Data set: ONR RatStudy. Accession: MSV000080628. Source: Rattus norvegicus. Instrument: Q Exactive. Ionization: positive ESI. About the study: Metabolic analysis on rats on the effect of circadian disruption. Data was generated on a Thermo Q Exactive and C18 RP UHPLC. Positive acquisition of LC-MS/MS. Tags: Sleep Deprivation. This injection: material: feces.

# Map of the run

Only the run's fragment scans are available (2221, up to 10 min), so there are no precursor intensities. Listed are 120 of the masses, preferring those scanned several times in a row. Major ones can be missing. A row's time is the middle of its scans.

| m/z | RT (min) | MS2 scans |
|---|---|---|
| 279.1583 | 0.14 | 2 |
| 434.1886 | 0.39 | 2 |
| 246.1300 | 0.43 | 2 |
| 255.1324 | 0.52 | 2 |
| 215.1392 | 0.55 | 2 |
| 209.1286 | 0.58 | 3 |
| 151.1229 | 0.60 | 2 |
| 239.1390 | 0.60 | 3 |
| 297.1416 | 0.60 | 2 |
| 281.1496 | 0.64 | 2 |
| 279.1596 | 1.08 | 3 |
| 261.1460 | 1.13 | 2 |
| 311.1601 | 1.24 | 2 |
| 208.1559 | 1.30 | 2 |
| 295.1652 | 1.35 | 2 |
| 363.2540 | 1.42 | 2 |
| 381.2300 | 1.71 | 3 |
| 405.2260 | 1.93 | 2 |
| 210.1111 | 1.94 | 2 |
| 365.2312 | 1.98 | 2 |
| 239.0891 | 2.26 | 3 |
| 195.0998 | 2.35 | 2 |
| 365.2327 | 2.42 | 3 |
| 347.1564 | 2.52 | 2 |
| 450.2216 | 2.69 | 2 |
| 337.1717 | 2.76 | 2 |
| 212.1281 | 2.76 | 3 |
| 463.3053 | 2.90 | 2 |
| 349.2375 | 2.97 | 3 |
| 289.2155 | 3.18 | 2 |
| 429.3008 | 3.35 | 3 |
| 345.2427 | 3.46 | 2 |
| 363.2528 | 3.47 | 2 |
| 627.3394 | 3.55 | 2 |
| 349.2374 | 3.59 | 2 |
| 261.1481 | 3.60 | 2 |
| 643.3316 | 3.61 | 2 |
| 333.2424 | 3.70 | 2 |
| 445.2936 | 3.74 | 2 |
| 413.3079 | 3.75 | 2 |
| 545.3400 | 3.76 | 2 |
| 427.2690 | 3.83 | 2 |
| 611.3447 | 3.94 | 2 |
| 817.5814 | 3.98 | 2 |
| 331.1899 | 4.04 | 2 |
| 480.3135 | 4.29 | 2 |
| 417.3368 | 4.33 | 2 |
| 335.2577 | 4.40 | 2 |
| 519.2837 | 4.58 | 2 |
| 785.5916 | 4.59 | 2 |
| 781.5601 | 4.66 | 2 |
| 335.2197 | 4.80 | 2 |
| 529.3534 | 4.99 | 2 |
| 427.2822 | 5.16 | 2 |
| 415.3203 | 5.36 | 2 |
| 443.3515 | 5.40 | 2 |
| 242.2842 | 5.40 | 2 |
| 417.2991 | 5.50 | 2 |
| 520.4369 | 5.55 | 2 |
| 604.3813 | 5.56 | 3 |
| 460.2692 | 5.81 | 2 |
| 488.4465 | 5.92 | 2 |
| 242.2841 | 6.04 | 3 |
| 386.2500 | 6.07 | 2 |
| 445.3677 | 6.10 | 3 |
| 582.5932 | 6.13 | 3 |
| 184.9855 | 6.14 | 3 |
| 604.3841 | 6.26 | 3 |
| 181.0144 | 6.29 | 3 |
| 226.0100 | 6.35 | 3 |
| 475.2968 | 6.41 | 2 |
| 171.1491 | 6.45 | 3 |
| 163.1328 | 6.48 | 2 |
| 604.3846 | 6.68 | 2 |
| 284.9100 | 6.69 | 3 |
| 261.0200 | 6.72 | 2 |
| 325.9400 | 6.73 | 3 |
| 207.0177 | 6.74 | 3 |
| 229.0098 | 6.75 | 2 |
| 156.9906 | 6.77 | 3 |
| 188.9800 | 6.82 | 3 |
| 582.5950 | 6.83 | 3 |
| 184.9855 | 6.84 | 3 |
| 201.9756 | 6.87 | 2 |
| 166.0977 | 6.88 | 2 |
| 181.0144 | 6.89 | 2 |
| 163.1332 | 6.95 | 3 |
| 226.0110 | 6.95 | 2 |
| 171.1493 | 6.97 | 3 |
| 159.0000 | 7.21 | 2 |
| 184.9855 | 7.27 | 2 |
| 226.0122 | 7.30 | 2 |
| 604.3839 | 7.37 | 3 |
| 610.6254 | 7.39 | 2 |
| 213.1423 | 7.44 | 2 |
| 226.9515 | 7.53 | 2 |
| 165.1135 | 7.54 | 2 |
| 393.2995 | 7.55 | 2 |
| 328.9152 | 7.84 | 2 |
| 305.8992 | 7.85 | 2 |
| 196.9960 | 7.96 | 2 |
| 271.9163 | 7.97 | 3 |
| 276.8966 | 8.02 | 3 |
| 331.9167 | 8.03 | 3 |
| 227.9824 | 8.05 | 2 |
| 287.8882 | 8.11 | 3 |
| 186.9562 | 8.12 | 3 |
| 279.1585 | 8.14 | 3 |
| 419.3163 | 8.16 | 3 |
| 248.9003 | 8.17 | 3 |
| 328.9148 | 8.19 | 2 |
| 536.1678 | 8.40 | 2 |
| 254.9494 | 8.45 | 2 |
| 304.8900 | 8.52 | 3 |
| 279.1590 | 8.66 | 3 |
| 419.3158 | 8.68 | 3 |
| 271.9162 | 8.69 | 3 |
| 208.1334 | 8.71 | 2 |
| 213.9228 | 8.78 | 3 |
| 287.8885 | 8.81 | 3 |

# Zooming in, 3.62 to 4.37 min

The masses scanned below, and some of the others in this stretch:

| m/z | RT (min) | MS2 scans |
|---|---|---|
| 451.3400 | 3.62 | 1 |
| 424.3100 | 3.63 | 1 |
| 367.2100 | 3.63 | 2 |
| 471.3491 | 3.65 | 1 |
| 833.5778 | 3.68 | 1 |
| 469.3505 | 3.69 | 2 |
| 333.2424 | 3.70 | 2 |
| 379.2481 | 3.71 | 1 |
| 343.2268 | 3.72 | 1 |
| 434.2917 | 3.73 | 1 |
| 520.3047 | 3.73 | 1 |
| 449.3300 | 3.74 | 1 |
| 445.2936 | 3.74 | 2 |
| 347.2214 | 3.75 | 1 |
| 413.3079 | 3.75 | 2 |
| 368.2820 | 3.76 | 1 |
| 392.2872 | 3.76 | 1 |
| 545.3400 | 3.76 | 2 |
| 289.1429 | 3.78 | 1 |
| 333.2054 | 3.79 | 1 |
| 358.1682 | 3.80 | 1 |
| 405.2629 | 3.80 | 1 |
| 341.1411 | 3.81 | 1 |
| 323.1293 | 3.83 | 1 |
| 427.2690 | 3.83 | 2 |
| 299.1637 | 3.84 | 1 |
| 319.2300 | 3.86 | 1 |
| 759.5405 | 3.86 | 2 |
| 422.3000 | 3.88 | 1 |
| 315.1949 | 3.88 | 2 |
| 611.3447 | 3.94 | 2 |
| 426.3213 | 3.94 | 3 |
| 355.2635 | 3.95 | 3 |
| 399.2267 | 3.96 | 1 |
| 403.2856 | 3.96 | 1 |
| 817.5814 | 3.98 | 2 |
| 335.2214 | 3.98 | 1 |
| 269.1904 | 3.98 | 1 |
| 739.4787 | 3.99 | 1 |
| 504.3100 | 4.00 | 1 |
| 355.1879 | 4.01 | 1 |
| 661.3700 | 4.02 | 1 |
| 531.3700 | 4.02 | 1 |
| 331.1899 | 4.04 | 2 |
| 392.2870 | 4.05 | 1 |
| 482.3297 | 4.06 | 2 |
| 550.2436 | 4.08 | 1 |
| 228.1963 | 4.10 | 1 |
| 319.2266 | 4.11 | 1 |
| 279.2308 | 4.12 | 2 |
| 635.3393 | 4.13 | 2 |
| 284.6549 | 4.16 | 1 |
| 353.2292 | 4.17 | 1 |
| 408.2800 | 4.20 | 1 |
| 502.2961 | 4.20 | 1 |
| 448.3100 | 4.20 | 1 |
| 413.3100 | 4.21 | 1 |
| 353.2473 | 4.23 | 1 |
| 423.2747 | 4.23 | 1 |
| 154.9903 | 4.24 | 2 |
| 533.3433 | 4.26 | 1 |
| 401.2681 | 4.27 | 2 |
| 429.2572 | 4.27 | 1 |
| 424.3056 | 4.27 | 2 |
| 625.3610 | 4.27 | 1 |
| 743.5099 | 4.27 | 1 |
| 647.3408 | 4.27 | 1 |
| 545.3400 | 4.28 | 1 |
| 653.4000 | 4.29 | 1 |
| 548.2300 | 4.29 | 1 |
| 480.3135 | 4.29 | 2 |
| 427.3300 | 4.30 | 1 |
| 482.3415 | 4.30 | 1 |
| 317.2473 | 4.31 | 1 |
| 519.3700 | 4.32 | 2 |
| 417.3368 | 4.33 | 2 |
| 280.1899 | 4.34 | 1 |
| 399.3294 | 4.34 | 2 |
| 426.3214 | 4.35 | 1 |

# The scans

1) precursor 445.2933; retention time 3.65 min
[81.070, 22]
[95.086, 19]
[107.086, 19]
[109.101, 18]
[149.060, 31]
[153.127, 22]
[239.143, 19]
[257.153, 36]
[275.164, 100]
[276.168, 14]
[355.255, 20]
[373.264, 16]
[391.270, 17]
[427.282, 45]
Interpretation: Composition C27H41O5+; not identified further. (p = 0.99).
Peak formulas, by exact mass:
81.070 C6H9+
95.086 C7H11+
107.086 C8H11+
109.101 C8H13+
149.060 C9H9O2+
153.127 C10H17O+
239.143 C17H19O+
257.153 C17H21O2+
275.164 C17H23O3+
427.282 C27H39O4+ (loss of H2O)

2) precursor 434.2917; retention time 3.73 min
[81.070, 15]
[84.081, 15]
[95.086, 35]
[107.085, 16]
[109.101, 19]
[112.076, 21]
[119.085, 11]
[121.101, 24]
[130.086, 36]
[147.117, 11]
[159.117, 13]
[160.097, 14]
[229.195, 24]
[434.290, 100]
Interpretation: Composition C25H40NO5+; not identified further. (p = 0.99).
Peak formulas, by exact mass:
81.070 C6H9+
84.081 C5H10N+
95.086 C7H11+
107.085 C8H11+
109.101 C8H13+
112.076 C6H10NO+
119.085 C9H11+
130.086 C6H12NO2+
147.117 C11H15+
159.117 C12H15+
160.097 C7H14NO3+
229.195 C17H25+
434.290 precursor

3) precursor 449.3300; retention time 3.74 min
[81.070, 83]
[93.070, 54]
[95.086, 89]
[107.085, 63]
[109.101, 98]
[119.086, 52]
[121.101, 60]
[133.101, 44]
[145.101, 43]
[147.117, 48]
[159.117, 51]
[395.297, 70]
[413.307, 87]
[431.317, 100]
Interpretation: Composition C27H45O5+; not identified further. (p = 0.99). Likely class: Steroids and steroid derivatives.
Peak formulas, by exact mass:
81.070 C6H9+
93.070 C7H9+
95.086 C7H11+
107.085 C8H11+
109.101 C8H13+
119.086 C9H11+
133.101 C10H13+
145.101 C11H13+
147.117 C11H15+
159.117 C12H15+
395.297 C27H39O2+ (loss of 3 H2O)
413.307 C27H41O3+ (loss of 2 H2O)
431.317 C27H43O4+ (loss of H2O)

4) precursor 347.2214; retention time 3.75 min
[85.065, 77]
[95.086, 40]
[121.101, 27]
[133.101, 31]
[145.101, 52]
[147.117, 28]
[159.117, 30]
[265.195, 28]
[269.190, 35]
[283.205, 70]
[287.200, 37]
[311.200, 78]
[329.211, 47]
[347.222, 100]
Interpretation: C21H31O4+; most likely C21H30O4 as [M+H]+. No structure assigned. (p = 0.82).
Peak formulas, by exact mass:
85.065 C5H9O+
95.086 C7H11+
133.101 C10H13+
145.101 C11H13+
147.117 C11H15+
159.117 C12H15+
265.195 C20H25+
269.190 C19H25O+ (loss of C2H6O3)
283.205 C20H27O+ (loss of CH2O2 + H2O)
287.200 C19H27O2+ (loss of C2H4O2)
311.200 C21H27O2+ (loss of 2 H2O)
329.211 C21H29O3+ (loss of H2O)
347.222 precursor

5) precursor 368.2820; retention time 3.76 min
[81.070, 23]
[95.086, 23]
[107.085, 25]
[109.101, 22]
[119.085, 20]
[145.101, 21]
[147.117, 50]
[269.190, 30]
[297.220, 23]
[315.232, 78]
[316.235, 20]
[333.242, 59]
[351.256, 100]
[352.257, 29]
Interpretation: Neutral losses: NH3 to 351.256. Fragments with one fitting formula: 147.117 C11H15+, 145.101 C11H13+, 119.085 C9H11+, 109.101 C8H13+, 107.085 C8H11+, 95.086 C7H11+, 81.070 C6H9+. No confident formula. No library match.

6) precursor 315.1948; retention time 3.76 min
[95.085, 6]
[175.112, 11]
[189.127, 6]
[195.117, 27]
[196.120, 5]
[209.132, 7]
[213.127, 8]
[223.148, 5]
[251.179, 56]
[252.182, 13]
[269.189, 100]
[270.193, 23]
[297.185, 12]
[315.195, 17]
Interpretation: Composition C20H27O3+; not identified further. (p = 1.00). Likely class: Prenol lipids.
Peak formulas, by exact mass:
95.085 C7H11+
175.112 C12H15O+
189.127 C13H17O+
195.117 C15H15+
209.132 C16H17+
213.127 C15H17O+
223.148 C17H19+ (loss of C3H8O3)
251.179 C19H23+ (loss of CH2O2 + H2O)
269.189 C19H25O+ (loss of CH2O2)
297.185 C20H25O2+ (loss of H2O)
315.195 precursor

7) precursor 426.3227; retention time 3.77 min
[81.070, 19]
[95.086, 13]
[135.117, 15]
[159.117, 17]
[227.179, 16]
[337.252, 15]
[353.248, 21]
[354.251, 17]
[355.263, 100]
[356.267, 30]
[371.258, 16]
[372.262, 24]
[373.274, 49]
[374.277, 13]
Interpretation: cholic acid, CC(CCC(=O)O)C1CCC2C3C(O)CC4CC(O)CCC4(C)C3CC(O)C12C or a close isomer (C24H40O5, [M+NH4]+). (p = 0.96). Likely class: Steroids and steroid derivatives.
Possible structures for C24H40O5 [M+NH4]+ (probability):
44% cholic acid, CC(CCC(=O)O)C1CCC2C3C(O)CC4CC(O)CCC4(C)C3CC(O)C12C
10% Muricholic acid, CC(CCC(=O)O)C1CCC2C3C(O)C(O)C4CC(O)CCC4(C)C3CCC12C
7% CC(CCC(=O)O)C1C(O)CC2C3C(O)CC4CCCCC4(C)C3CC(O)C21C
5% CC(CCC(=O)O)C1CC(O)C2C3CCC4CC(O)CCC4(C)C3C(O)CC12C
4% 1,3,12-Trihydroxycholan-24-oic acid, CC(CCC(=O)O)C1CCC2C3CCC4CC(O)CC(O)C4(C)C3CC(O)C12C
30% other
Peak formulas, by exact mass:
81.070 C6H9+
95.086 C7H11+
135.117 C10H15+
159.117 C12H15+
227.179 C17H23+
337.252 C24H33O+
355.263 C24H35O2+
373.274 C24H37O3+ (loss of 2 H2O + NH3)

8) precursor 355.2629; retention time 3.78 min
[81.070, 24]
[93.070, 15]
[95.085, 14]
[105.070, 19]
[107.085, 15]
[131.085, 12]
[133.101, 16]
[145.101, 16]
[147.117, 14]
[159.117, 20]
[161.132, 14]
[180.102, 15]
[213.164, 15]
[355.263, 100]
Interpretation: Composition C24H35O2+; not identified further. (p = 1.00). Likely class: Steroids and steroid derivatives.
Peak formulas, by exact mass:
81.070 C6H9+
93.070 C7H9+
95.085 C7H11+
105.070 C8H9+
107.085 C8H11+
131.085 C10H11+
133.101 C10H13+
145.101 C11H13+
147.117 C11H15+
159.117 C12H15+
161.132 C12H17+
213.164 C16H21+
355.263 precursor

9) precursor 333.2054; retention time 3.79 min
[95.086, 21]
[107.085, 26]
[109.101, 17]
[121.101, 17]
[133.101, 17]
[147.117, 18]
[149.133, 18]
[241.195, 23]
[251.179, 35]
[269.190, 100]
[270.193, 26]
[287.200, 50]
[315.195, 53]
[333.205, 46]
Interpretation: Composition C20H29O4+; not identified further. (p = 1.00).
Peak formulas, by exact mass:
95.086 C7H11+
107.085 C8H11+
109.101 C8H13+
133.101 C10H13+
147.117 C11H15+
149.133 C11H17+
241.195 C18H25+ (loss of C2H4O4)
251.179 C19H23+
269.190 C19H25O+ (loss of CH2O2 + H2O)
287.200 C19H27O2+ (loss of CH2O2)
315.195 C20H27O3+ (loss of H2O)
333.205 precursor

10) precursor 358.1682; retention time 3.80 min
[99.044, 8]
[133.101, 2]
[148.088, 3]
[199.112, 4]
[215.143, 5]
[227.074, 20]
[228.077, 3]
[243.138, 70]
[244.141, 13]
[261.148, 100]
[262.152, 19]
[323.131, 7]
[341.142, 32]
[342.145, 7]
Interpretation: C17H28NO5S+; most likely C17H24O5S as [M+NH4]+. No structure assigned. (p = 0.97).
Peak formulas, by exact mass:
99.044 C5H7O2+
215.143 C15H19O+
227.074 C11H15O3S+
243.138 C16H19O2+
261.148 C16H21O3+
323.131 C17H23O4S+ (loss of H2O + NH3)
341.142 C17H25O5S+ (loss of NH3)

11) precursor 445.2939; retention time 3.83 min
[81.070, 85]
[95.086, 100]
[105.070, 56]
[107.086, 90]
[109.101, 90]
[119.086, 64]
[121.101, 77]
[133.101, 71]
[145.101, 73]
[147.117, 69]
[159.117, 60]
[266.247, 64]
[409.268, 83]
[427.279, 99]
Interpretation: Composition C27H41O5+; not identified further. Another ion of the same compound would help confirm this. (p = 0.91).
Peak formulas, by exact mass:
81.070 C6H9+
95.086 C7H11+
105.070 C8H9+
107.086 C8H11+
109.101 C8H13+
119.086 C9H11+
133.101 C10H13+
145.101 C11H13+
147.117 C11H15+
159.117 C12H15+

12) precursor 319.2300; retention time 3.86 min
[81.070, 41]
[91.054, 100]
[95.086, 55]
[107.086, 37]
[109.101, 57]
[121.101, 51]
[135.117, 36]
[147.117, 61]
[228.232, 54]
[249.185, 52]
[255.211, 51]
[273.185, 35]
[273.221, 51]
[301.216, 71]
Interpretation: Fragments with one fitting formula: 109.101 C8H13+, 107.086 C8H11+, 95.086 C7H11+, 91.054 C7H7+, 81.070 C6H9+. Commonly read as 91.054 (benzyl or tropylium), though other structures fit. No confident formula. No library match.

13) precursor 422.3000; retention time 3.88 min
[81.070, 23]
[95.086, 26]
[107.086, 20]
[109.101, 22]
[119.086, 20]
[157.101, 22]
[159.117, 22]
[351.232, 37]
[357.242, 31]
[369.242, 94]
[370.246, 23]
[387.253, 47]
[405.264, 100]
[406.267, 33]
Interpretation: Fragments with one fitting formula: 159.117 C12H15+, 157.101 C12H13+, 119.086 C9H11+, 109.101 C8H13+, 107.086 C8H11+, 95.086 C7H11+, 81.070 C6H9+. Tentative formulas, best first: C23H40N3O4+, score 0.19. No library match.

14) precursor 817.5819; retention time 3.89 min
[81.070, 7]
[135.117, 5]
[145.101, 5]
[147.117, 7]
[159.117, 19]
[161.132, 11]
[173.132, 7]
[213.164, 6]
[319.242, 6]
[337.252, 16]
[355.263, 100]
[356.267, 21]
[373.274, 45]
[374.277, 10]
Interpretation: Elutes with scan 7, and the two masses fit one molecule, C24H40O5, as [M+NH4]+ there and [2M+H]+ here. So this ion is probably C48H81O10+.
Peak formulas, by exact mass:
81.070 C6H9+
135.117 C10H15+
145.101 C11H13+
147.117 C11H15+
159.117 C12H15+
161.132 C12H17+
173.132 C13H17+
213.164 C16H21+
319.242 C24H31+
337.252 C24H33O+
355.263 C24H35O2+
373.274 C24H37O3+

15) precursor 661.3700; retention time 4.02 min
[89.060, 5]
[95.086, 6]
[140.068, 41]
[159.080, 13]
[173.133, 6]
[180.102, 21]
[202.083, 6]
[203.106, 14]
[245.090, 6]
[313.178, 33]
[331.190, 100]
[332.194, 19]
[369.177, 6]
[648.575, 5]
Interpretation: Composition C40H53O8+; not identified further. This scan alone may not settle the call. (p = 0.91).
Peak formulas, by exact mass:
95.086 C7H11+
159.080 C11H11O+
173.133 C13H17+
203.106 C13H15O2+
313.178 C20H25O3+
331.190 C20H27O4+

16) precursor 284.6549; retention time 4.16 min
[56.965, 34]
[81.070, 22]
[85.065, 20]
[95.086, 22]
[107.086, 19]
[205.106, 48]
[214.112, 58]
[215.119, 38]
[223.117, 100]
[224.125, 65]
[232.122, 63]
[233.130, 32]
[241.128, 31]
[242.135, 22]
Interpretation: Fragments with one fitting formula: 81.070 C6H9+. No confident formula. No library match.

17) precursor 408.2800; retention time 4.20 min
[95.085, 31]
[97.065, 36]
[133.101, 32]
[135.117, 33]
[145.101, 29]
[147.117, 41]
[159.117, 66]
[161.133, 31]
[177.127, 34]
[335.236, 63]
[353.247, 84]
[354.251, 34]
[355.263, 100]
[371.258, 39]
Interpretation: Fragments with one fitting formula: 161.133 C12H17+, 159.117 C12H15+, 147.117 C11H15+, 145.101 C11H13+, 135.117 C10H15+, 133.101 C10H13+, 95.085 C7H11+. No confident formula. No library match.

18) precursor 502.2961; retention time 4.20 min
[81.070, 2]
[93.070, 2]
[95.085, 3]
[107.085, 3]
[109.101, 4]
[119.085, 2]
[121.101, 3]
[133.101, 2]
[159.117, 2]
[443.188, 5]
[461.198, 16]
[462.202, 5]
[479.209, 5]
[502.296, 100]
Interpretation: Composition C27H45NNaO4S+; not identified further. Another ion of the same compound would help confirm this.

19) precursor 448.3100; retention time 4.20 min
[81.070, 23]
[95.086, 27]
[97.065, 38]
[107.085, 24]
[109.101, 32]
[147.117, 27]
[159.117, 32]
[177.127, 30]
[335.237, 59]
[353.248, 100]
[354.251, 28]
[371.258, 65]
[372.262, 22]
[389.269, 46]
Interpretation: Fragments with one fitting formula: 159.117 C12H15+, 147.117 C11H15+, 109.101 C8H13+, 107.085 C8H11+, 95.086 C7H11+, 81.070 C6H9+. No confident formula. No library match.

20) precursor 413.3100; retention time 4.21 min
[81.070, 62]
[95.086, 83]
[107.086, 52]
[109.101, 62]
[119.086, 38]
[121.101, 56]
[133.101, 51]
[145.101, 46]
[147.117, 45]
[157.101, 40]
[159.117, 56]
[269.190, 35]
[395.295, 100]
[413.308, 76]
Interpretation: Fragments with one fitting formula: 159.117 C12H15+, 157.101 C12H13+, 147.117 C11H15+, 145.101 C11H13+, 133.101 C10H13+, 119.086 C9H11+, 109.101 C8H13+, 107.086 C8H11+, 95.086 C7H11+, 81.070 C6H9+. No confident formula. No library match.

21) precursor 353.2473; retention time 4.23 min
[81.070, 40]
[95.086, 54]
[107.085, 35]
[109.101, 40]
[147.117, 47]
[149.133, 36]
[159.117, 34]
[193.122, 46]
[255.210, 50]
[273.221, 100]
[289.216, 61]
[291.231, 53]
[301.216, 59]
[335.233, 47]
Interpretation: Composition C24H33O2+; not identified further. This scan alone may not settle the call. (p = 0.95).
Peak formulas, by exact mass:
81.070 C6H9+
95.086 C7H11+
107.085 C8H11+
109.101 C8H13+
147.117 C11H15+
149.133 C11H17+
159.117 C12H15+
193.122 C12H17O2+
255.210 C19H27+ (loss of C5H6O2)
273.221 C19H29O+ (loss of C5H4O)
289.216 C19H29O2+ (loss of C5H4)
301.216 C20H29O2+ (loss of C4H4)

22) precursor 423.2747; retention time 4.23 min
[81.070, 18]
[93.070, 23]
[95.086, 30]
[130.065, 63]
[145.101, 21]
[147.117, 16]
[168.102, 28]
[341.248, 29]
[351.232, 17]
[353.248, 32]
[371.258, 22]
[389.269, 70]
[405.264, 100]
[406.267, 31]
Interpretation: C24H39O6+; most likely C24H38O6 as [M+H]+. No structure assigned. This scan alone may not settle the call. (p = 0.88).
Peak formulas, by exact mass:
81.070 C6H9+
93.070 C7H9+
95.086 C7H11+
145.101 C11H13+
147.117 C11H15+
341.248 C23H33O2+
351.232 C24H31O2+
405.264 C24H37O5+ (loss of H2O)

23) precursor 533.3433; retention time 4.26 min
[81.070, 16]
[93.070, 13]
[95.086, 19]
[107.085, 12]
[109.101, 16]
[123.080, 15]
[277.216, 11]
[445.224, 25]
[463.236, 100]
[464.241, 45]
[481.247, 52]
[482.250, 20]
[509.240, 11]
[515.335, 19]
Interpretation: Neutral losses: H2O to 515.335. Fragments with one fitting formula: 109.101 C8H13+, 107.085 C8H11+, 95.086 C7H11+, 93.070 C7H9+, 81.070 C6H9+. No confident formula. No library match.

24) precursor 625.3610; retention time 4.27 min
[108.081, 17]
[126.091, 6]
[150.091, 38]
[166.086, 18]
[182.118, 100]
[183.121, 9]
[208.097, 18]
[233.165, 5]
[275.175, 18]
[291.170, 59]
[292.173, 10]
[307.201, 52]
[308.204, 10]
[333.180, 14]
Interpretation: Ion formula probably C34H49N4O7+. (p = 0.69).
Peak formulas, by exact mass:
108.081 C7H10N+
126.091 C7H12NO+
150.091 C9H12NO+
166.086 C9H12NO2+
182.118 C10H16NO2+
208.097 C11H14NO3+
233.165 C14H21N2O+
275.175 C16H23N2O2+
291.170 C16H23N2O3+
307.201 C17H27N2O3+
333.180 C18H25N2O4+

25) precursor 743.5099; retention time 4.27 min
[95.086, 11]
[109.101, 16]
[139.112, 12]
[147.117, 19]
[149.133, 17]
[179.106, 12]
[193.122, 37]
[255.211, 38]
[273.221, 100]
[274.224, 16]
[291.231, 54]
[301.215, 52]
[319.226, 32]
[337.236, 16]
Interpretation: Fragments with one fitting formula: 149.133 C11H17+, 147.117 C11H15+, 109.101 C8H13+, 95.086 C7H11+. Tentative formulas, best first: C44H71O9+, score 0.27. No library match.

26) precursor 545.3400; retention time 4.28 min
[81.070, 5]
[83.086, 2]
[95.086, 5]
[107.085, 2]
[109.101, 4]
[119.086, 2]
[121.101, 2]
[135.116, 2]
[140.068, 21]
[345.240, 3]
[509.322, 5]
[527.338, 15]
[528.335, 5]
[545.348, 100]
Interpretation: Neutral losses: 2 H2O to 509.322. Fragments with one fitting formula: 135.116 C10H15+, 119.086 C9H11+, 109.101 C8H13+, 107.085 C8H11+, 95.086 C7H11+, 83.086 C6H11+, 81.070 C6H9+. No confident formula. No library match.

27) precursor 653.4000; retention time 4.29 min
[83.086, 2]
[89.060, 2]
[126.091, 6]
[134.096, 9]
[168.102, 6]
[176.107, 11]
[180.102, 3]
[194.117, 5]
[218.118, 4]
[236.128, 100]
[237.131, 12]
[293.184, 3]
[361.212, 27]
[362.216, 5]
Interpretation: Fragments with one fitting formula: 134.096 C9H12N+. Tentative formulas, best first: C34H57N2O10+, score 0.10. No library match.

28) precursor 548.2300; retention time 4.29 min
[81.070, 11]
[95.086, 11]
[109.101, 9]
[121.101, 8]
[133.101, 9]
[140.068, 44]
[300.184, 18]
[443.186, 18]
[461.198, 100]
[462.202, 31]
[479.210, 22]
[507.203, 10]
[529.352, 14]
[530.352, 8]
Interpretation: Fragments with one fitting formula: 133.101 C10H13+, 109.101 C8H13+, 95.086 C7H11+, 81.070 C6H9+. No confident formula. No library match.

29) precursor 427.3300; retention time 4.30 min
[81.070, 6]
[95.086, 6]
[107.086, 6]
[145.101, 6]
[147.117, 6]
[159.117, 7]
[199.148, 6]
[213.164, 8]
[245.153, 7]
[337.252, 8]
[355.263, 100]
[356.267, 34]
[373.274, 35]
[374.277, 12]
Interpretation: Fragments with one fitting formula: 159.117 C12H15+, 147.117 C11H15+, 145.101 C11H13+, 107.086 C8H11+, 95.086 C7H11+, 81.070 C6H9+. No confident formula. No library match.

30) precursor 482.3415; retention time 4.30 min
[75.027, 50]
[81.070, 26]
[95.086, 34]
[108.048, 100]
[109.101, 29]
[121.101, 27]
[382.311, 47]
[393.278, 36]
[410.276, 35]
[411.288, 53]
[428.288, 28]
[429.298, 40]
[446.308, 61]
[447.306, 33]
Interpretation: Neutral losses: H2O + NH3 to 447.306. Fragments with one fitting formula: 109.101 C8H13+, 95.086 C7H11+, 81.070 C6H9+. No confident formula. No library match.

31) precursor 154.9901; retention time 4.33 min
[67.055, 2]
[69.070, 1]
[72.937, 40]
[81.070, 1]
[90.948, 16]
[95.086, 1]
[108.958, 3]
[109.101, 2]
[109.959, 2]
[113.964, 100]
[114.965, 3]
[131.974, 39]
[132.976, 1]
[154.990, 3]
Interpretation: Likely inorganic or metal-containing ion. (p = 0.80)

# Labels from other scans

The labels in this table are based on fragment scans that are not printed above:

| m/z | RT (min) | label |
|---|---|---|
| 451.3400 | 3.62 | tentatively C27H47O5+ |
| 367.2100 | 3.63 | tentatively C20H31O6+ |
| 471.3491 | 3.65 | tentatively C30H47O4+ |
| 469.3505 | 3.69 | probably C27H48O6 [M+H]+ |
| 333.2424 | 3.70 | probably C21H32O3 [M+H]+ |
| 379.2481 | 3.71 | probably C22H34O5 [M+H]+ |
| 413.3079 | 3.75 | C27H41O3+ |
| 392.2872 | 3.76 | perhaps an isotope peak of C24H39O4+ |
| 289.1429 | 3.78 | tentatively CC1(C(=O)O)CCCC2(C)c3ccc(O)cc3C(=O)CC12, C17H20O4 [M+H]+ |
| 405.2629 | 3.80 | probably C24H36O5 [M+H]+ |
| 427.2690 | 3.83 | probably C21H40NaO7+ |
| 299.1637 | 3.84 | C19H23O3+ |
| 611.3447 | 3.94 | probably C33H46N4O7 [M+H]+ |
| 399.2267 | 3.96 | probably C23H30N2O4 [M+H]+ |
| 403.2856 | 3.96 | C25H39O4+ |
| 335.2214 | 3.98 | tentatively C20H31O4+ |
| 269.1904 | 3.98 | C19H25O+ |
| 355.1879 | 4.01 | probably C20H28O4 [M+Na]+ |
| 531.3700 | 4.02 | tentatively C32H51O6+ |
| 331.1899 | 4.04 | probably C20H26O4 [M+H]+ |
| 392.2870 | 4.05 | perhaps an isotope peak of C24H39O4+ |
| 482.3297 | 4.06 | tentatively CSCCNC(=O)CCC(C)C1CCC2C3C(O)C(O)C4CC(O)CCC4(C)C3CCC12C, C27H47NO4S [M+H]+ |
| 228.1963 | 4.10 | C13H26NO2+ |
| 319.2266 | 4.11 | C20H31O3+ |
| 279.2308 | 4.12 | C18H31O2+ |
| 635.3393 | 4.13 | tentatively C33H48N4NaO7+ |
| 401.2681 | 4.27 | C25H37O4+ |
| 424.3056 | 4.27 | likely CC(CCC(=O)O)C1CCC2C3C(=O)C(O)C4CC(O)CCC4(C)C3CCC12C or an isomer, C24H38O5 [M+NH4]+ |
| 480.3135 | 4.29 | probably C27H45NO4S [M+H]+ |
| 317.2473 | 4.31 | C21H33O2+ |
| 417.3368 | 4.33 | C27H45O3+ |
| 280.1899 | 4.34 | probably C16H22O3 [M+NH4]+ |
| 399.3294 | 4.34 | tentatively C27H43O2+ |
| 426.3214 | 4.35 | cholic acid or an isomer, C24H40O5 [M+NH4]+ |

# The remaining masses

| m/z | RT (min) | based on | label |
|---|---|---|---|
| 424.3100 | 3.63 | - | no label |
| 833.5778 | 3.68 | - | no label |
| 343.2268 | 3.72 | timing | probably [M+H-2H2O]+ of the molecule that gives 379.2481 (C22H34O5) |
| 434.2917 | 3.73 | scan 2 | C25H40NO5+ |
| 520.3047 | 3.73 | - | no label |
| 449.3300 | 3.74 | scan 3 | C27H45O5+ |
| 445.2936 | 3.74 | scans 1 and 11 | C27H41O5+ |
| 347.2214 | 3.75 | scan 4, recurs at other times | probably C21H30O4 [M+H]+ (perhaps background, or a peak's tail) |
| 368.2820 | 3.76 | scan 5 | no label |
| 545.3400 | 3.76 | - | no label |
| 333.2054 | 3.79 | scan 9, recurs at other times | C20H29O4+ (perhaps background, or a peak's tail) |
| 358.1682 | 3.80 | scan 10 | probably C17H24O5S [M+NH4]+ |
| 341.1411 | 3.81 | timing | probably [M+H]+ of the molecule that gives 358.1682 (C17H24O5S) |
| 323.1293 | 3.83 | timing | probably [M+H-H2O]+ of the molecule that gives 358.1682 (C17H24O5S) |
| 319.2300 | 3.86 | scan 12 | no label |
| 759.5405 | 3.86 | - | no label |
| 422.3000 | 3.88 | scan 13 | no label |
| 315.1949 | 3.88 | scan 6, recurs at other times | C20H27O3+ (perhaps background, or a peak's tail) |
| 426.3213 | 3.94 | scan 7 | cholic acid or an isomer, C24H40O5 [M+NH4]+ |
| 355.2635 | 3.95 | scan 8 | C24H35O2+ |
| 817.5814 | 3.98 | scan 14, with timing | probably [2M+H]+ of the molecule that gives 426.3213 (cholic acid or an isomer) |
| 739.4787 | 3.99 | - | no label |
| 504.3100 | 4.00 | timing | probably [M+Na]+ of the molecule that gives 482.3297 (C27H47NO4S) |
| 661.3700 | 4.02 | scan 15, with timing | probably [2M+H]+ of the molecule that gives 331.1899 (C20H26O4) |
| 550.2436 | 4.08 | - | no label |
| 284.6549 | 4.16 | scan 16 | no label |
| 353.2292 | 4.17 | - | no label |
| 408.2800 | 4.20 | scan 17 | no label |
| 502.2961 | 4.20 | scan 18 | probably C27H45NNaO4S+ |
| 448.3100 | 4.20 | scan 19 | no label |
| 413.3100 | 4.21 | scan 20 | no label |
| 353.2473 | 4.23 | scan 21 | probably C24H33O2+ |
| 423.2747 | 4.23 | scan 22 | probably C24H38O6 [M+H]+ |
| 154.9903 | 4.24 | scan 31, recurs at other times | probably an inorganic or metal-containing ion (perhaps background, or a peak's tail) |
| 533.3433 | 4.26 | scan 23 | no label |
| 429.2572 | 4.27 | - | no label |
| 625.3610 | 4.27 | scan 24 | tentatively C34H49N4O7+ |
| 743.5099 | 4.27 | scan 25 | no label |
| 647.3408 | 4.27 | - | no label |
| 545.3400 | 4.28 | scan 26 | no label |
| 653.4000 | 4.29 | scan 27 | no label |
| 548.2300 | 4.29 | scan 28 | no label |
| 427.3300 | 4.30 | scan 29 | no label |
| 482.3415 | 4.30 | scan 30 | no label |
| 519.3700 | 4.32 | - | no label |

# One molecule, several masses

- At 3.71 min, 2 masses probably come from one molecule, C22H34O5: 379.2481 [M+H]+ and 343.2268 [M+H-2H2O]+.
- At 3.80 min, 3 masses probably come from one molecule, C17H24O5S: 358.1682 [M+NH4]+, 341.1411 [M+H]+ and 323.1293 [M+H-H2O]+.
- At 3.94 min, 2 masses probably come from one molecule, cholic acid or an isomer (C24H40O5): 426.3213 [M+NH4]+ and 817.5814 [2M+H]+.
- At 4.04 min, 2 masses probably come from one molecule, C20H26O4: 331.1899 [M+H]+ and 661.3700 [2M+H]+.
- At 4.06 min, 2 masses probably come from one molecule, tentatively CSCCNC(=O)CCC(C)C1CCC2C3C(O)C(O)C4CC(O)CCC4(C)C3CCC12C (C27H47NO4S): 482.3297 [M+H]+ and 504.3100 [M+Na]+.